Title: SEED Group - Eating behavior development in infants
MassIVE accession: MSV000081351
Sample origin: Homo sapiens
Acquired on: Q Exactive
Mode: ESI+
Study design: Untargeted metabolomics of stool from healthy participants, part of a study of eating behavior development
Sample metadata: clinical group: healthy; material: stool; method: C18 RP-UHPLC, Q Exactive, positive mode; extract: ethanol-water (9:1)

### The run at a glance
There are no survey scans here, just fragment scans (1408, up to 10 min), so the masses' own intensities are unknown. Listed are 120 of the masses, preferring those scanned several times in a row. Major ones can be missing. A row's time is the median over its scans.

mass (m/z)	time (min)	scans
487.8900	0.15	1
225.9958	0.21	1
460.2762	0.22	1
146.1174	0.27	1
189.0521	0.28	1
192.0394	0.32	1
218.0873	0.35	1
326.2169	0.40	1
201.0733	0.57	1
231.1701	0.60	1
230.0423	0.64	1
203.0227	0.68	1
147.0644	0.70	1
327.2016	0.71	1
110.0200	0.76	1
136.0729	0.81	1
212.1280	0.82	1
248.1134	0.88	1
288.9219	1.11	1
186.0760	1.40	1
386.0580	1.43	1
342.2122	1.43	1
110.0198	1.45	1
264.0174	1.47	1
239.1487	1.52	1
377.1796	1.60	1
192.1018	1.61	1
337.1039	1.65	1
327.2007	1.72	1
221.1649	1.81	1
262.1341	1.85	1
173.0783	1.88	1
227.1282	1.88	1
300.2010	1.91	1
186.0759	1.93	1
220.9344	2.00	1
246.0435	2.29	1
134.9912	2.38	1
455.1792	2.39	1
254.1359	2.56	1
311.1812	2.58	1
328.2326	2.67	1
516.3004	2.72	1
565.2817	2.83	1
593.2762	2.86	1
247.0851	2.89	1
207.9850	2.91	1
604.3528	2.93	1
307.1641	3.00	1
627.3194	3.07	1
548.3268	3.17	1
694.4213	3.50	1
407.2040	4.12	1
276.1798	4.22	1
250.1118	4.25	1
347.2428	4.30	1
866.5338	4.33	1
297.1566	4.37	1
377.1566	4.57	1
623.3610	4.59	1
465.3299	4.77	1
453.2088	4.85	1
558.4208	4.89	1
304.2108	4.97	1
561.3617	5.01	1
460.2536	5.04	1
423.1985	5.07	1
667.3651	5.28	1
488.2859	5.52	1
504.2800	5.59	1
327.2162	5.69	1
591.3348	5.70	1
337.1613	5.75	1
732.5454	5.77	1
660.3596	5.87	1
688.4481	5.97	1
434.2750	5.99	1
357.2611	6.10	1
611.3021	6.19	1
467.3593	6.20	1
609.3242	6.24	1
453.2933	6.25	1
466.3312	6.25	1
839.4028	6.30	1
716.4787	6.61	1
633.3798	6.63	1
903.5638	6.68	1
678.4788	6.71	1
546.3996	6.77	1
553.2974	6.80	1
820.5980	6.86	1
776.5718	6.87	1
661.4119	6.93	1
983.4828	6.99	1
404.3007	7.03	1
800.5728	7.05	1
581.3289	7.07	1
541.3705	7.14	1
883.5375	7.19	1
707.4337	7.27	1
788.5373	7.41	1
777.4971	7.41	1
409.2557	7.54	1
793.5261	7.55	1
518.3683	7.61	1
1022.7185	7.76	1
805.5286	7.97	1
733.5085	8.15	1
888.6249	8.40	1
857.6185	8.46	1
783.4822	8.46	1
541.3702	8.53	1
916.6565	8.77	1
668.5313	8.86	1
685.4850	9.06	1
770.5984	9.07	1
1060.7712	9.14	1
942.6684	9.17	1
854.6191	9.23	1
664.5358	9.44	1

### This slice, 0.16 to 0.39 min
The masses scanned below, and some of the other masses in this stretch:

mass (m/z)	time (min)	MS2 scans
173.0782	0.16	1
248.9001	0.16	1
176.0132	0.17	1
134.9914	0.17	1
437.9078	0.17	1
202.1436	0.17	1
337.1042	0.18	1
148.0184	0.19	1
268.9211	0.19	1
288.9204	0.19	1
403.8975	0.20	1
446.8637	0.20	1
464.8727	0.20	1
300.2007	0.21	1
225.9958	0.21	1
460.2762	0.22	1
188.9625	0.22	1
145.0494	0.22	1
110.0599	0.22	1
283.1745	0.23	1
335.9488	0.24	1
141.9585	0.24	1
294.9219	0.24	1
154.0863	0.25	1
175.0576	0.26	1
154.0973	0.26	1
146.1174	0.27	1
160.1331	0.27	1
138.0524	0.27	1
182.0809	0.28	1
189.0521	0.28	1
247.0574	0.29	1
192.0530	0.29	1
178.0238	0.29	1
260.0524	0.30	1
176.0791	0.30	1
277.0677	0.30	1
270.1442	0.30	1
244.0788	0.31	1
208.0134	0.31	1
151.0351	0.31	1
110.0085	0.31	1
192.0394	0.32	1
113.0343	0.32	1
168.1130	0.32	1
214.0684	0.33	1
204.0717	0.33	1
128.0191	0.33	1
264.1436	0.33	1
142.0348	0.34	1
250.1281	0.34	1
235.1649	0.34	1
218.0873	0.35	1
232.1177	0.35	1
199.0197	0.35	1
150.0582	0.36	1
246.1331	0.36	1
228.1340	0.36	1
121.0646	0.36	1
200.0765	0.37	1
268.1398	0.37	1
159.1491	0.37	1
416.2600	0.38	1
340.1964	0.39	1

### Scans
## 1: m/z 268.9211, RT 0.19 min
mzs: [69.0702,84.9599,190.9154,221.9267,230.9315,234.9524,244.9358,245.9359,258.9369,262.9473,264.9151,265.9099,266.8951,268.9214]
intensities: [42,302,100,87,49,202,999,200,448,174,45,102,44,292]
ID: Likely inorganic or metal-containing ion. (p = 0.80)

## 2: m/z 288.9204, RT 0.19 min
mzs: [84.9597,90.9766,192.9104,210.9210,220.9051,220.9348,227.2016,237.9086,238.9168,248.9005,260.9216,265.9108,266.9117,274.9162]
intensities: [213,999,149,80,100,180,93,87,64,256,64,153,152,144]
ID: Likely inorganic or metal-containing ion. (p = 0.80)

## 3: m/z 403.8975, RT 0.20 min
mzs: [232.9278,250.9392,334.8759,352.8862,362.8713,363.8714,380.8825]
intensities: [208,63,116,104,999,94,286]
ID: Likely inorganic or metal-containing ion. (p = 0.80)

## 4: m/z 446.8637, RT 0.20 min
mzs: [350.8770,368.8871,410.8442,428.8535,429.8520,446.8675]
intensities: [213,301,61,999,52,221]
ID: Likely inorganic or metal-containing ion. (p = 0.80)

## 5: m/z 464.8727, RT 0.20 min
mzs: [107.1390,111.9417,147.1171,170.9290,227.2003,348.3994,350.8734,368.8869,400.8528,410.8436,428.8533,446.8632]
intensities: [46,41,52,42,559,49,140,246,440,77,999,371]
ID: Likely inorganic or metal-containing ion. (p = 0.80)

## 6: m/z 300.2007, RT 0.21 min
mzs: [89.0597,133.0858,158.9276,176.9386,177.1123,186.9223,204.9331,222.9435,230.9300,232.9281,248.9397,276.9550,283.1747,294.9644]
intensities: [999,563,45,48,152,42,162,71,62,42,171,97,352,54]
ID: Likely Hexaethylene glycol, OCCOCCOCCOCCOCCOCCO (C12H26O7, [M+NH4]+). This scan alone may not settle the call. (p = 0.77).
Chance of each structure for C12H26O7 [M+NH4]+:
  Hexaethylene glycol, OCCOCCOCCOCCOCCOCCO 0.77
  other 0.23
Fragment ions:
  283.1747 C12H27O7+ loss of NH3
  89.0597 C4H9O2+

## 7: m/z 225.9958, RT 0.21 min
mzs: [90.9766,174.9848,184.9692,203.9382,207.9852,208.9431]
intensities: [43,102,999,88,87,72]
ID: Likely inorganic or metal-containing ion. (p = 0.80)

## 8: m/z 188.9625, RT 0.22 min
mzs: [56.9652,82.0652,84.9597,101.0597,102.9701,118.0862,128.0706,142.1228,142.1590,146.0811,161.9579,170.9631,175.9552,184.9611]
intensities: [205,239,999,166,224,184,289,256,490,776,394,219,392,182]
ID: No annotation.

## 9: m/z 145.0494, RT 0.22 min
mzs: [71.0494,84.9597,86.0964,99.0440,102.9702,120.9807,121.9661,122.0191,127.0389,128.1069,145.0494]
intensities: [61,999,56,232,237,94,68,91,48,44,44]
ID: Ion formula probably C6H9O4+. Some main peaks are unassigned, so the spectrum may be mixed.

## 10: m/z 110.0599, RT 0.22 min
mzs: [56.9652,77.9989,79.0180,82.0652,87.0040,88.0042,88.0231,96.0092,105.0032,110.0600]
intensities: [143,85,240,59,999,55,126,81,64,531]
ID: Ion formula probably C6H8NO+. This scan alone may not settle the call. Some main peaks are unassigned, so the spectrum may be mixed.

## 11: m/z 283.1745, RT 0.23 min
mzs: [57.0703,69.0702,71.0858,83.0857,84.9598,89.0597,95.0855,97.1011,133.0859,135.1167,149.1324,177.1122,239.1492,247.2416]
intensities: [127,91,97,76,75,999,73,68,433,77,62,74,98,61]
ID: Comes out with scan 6, and together they fit one molecule, C12H26O7, as [M+NH4]+ there and [M+H]+ here. [M+H]+ of C12H26O7; probably Hexaethylene glycol, OCCOCCOCCOCCOCCOCCO or a near isomer. (p = 0.80). Class: Organooxygen compounds.
Chance of each structure for C12H26O7 [M+H]+:
  Hexaethylene glycol, OCCOCCOCCOCCOCCOCCO 0.41
  other 0.59
Fragment ions:
  239.1492 C10H23O6+ loss of C2H4O
  177.1122 C8H17O4+ loss of C4H10O3
  149.1324 C11H17+
  135.1167 C10H15+
  97.1011 C7H13+
  95.0855 C7H11+
  89.0597 C4H9O2+ loss of C8H18O5
  83.0857 C6H11+
  71.0858 C5H11+
  69.0702 C5H9+
  57.0703 C4H9+

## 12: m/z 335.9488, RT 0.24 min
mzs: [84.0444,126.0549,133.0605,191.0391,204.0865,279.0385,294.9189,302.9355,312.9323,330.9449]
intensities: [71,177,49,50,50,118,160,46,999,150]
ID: Likely inorganic or metal-containing ion. This scan alone may not settle the call. (p = 0.78)

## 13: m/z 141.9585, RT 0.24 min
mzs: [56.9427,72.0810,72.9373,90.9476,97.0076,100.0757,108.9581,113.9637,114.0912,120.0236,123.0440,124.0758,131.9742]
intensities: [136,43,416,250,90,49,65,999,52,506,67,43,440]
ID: Likely inorganic or metal-containing ion. (p = 0.80)

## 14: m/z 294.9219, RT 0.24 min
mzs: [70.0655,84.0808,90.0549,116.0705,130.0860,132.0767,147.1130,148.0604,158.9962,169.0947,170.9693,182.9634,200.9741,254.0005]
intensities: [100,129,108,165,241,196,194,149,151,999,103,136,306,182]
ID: Likely inorganic or metal-containing ion. This scan alone may not settle the call. (p = 0.78)

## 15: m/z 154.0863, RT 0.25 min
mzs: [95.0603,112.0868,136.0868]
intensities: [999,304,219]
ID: Ion formula probably C8H12NO2+. This scan alone may not settle the call. Some main peaks are unassigned, so the spectrum may be mixed.

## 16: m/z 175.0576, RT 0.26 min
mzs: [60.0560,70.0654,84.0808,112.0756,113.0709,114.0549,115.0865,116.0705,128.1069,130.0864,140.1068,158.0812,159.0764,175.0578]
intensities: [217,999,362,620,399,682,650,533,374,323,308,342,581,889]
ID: By mass alone: 70.0654 C4H8N+.

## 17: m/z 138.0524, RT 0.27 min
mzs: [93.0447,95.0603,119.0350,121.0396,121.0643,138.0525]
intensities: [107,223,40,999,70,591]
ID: Ion formula probably C5H9NNaO2+. May be an in-source fragment.

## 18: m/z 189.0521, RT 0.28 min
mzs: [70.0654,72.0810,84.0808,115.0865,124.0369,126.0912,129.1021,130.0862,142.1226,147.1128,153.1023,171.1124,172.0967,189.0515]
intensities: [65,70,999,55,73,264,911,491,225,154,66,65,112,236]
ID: By mass alone: 84.0808 C5H10N+, 72.0810 C4H10N+, 70.0654 C4H8N+.

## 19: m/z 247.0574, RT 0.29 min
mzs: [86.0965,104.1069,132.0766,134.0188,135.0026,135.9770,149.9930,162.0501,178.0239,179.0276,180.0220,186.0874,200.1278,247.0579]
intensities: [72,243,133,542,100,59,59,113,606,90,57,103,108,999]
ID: By mass alone: 86.0965 C5H12N+.

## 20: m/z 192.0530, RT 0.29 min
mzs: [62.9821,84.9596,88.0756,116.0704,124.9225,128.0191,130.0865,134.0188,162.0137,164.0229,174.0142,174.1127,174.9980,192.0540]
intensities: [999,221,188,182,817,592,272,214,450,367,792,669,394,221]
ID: Ion formula probably C7H11KN3O+. This ion alone may not settle the call.

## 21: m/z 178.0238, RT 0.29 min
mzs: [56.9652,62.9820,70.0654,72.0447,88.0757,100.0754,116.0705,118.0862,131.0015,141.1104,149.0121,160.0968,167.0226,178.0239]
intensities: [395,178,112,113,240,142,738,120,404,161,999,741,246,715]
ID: Unknown.

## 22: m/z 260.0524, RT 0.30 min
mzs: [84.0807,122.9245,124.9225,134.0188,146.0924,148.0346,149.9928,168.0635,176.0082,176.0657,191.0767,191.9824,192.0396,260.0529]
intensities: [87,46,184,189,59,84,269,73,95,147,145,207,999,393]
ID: Not annotated.

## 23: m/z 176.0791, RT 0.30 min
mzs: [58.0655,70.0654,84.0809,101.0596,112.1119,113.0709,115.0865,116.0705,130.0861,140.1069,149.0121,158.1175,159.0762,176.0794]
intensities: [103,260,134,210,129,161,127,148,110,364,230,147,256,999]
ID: Composition C7H11N3NaO+; not identified further. This ion alone may not settle the call.

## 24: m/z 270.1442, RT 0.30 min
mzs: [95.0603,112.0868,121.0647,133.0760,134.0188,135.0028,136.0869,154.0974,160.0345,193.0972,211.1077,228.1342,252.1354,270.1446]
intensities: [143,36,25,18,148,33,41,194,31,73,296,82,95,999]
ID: Ion formula probably C12H20N3O4+. This ion alone may not settle the call. (p = 0.72).
Fragment ions:
  270.1446 precursor
  228.1342 C10H18N3O3+ loss of C2H2O
  211.1077 C10H15N2O3+ loss of C2H5NO
  193.0972 C10H13N2O2+ loss of C2H7NO2
  160.0345 C4H6N3O4+ loss of C8H14
  154.0974 C7H12N3O+ loss of C5H8O3
  136.0869 C7H10N3+ loss of C5H10O4
  121.0647 C8H9O+ loss of C4H11N3O3
  112.0868 C5H10N3+ loss of C7H10O4
  95.0603 C5H7N2+ loss of C7H13NO4

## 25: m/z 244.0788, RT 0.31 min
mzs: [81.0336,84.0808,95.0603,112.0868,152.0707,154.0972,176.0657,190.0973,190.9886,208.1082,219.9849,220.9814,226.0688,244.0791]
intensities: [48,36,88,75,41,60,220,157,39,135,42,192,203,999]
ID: Composition C8H15NNaO6+; not identified further. This scan alone may not settle the call.

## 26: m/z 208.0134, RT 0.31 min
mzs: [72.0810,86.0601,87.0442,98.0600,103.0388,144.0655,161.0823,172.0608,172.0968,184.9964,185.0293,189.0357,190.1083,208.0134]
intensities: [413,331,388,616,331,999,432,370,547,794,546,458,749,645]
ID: Likely inorganic or metal-containing ion. This scan alone may not settle the call. (p = 0.78)

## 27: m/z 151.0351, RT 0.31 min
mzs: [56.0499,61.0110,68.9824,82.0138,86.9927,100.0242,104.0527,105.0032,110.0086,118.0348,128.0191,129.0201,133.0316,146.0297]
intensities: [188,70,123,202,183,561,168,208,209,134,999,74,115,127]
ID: Reads as magnesium adduct ion (MgC5H7N2O2+). (p = 0.79)

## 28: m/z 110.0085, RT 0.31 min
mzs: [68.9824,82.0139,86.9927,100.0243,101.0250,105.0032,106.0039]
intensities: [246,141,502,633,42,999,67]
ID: Reads as magnesium adduct ion (MgC3H4NO2+). (p = 0.96)

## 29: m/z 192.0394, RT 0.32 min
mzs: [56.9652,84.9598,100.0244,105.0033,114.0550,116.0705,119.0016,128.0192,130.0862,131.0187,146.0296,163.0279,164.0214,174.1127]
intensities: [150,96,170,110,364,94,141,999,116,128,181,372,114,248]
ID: By mass alone: 114.0550 C5H8NO2+.

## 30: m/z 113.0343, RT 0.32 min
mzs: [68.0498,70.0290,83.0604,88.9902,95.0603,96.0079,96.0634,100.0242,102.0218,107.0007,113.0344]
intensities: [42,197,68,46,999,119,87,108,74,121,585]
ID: Ion C4H5N2O2+, likely [M+H]+ of C4H4N2O2; structure open. Some main peaks are unassigned, so the spectrum may be mixed.

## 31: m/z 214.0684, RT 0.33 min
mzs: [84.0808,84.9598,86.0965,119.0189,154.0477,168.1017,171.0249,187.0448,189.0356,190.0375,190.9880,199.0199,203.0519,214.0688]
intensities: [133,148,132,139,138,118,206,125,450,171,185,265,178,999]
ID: Ion formula probably C7H13NNaO5+. This scan alone may not settle the call.

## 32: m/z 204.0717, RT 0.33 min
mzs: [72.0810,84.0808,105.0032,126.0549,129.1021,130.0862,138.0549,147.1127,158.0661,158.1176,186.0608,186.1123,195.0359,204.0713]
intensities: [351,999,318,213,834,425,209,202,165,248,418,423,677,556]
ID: Mass differences fit H2O to 186.0608, CH2O2 to 158.0661.

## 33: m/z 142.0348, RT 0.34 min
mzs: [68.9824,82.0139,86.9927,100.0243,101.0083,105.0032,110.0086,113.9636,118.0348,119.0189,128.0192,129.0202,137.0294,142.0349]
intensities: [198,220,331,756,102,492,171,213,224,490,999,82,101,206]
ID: Mass differences fit CH4O to 110.0086, C2H2O to 100.0243, C2H4O2 to 82.0139.

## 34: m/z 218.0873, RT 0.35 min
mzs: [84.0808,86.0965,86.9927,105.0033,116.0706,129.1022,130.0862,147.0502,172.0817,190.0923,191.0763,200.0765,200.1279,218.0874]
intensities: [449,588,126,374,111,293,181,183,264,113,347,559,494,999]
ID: Mass differences fit H2O to 200.0765, HCN to 191.0763, CO to 190.0923, CH2O2 to 172.0817.

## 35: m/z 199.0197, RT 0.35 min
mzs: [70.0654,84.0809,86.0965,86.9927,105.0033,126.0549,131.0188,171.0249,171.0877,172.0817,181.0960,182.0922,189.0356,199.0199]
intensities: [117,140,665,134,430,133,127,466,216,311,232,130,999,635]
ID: Mass differences fit CO to 171.0249.

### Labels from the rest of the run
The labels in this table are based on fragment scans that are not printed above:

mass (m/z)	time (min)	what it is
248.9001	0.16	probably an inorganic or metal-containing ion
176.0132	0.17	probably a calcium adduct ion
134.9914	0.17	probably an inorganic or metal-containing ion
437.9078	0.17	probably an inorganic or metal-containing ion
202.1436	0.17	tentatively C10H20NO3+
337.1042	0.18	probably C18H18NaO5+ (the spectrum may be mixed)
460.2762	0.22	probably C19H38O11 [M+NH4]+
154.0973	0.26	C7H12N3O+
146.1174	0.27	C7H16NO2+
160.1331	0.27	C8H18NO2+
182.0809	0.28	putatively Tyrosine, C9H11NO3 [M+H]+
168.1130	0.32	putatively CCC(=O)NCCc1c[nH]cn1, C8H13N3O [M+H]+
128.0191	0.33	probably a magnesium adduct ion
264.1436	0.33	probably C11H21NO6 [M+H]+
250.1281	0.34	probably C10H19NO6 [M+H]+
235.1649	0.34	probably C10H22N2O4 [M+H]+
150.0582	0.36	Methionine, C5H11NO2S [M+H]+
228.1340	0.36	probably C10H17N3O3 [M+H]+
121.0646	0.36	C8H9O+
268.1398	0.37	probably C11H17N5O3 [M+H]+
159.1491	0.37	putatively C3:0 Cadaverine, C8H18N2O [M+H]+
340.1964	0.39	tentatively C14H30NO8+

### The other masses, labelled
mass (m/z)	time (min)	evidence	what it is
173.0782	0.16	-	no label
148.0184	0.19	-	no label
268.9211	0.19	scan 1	probably an inorganic or metal-containing ion
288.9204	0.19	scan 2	probably an inorganic or metal-containing ion
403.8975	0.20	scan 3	probably an inorganic or metal-containing ion
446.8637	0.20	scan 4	probably an inorganic or metal-containing ion
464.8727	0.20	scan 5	probably an inorganic or metal-containing ion
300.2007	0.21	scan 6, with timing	probably [M+NH4]+ of the molecule that gives 283.1745 (likely Hexaethylene glycol or an isomer), usually a lab contaminant
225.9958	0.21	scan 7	probably an inorganic or metal-containing ion
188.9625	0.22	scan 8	no label
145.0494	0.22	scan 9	tentatively C6H9O4+ (the spectrum may be mixed)
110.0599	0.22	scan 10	tentatively C6H8NO+ (the spectrum may be mixed)
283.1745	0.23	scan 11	likely Hexaethylene glycol or an isomer, C12H26O7 [M+H]+, usually a lab contaminant
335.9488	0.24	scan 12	probably an inorganic or metal-containing ion
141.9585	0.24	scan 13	probably an inorganic or metal-containing ion
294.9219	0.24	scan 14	probably an inorganic or metal-containing ion
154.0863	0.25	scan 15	tentatively C8H12NO2+ (the spectrum may be mixed)
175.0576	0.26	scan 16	no label
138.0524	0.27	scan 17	tentatively C5H9NNaO2+
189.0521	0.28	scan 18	no label
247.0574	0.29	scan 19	no label
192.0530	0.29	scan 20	tentatively C7H11KN3O+
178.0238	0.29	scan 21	no label
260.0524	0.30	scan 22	no label
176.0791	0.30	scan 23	probably C7H11N3NaO+
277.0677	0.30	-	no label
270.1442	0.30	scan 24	tentatively C12H20N3O4+
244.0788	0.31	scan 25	probably C8H15NNaO6+
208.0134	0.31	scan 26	probably an inorganic or metal-containing ion
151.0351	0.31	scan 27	probably a magnesium adduct ion
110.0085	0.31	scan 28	probably a magnesium adduct ion
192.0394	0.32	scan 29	no label
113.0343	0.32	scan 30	probably C4H4N2O2 [M+H]+ (the spectrum may be mixed)
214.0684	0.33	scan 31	tentatively C7H13NNaO5+
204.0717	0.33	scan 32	no label
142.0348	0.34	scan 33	no label
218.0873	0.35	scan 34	no label
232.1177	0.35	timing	probably [M+H-H2O]+ of the molecule that gives 250.1281 (C10H19NO6)
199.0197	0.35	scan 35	no label
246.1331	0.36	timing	probably [M+H-H2O]+ of the molecule that gives 264.1436 (C11H21NO6)
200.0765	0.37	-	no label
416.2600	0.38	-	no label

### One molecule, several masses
- At 0.23 min, 2 masses probably come from one molecule, likely Hexaethylene glycol or an isomer (C12H26O7), usually a lab contaminant: 283.1745 [M+H]+ and 300.2007 [M+NH4]+.
- At 0.33 min, 2 masses probably come from one molecule, C11H21NO6: 264.1436 [M+H]+ and 246.1331 [M+H-H2O]+.
- At 0.34 min, 2 masses probably come from one molecule, C10H19NO6: 250.1281 [M+H]+ and 232.1177 [M+H-H2O]+.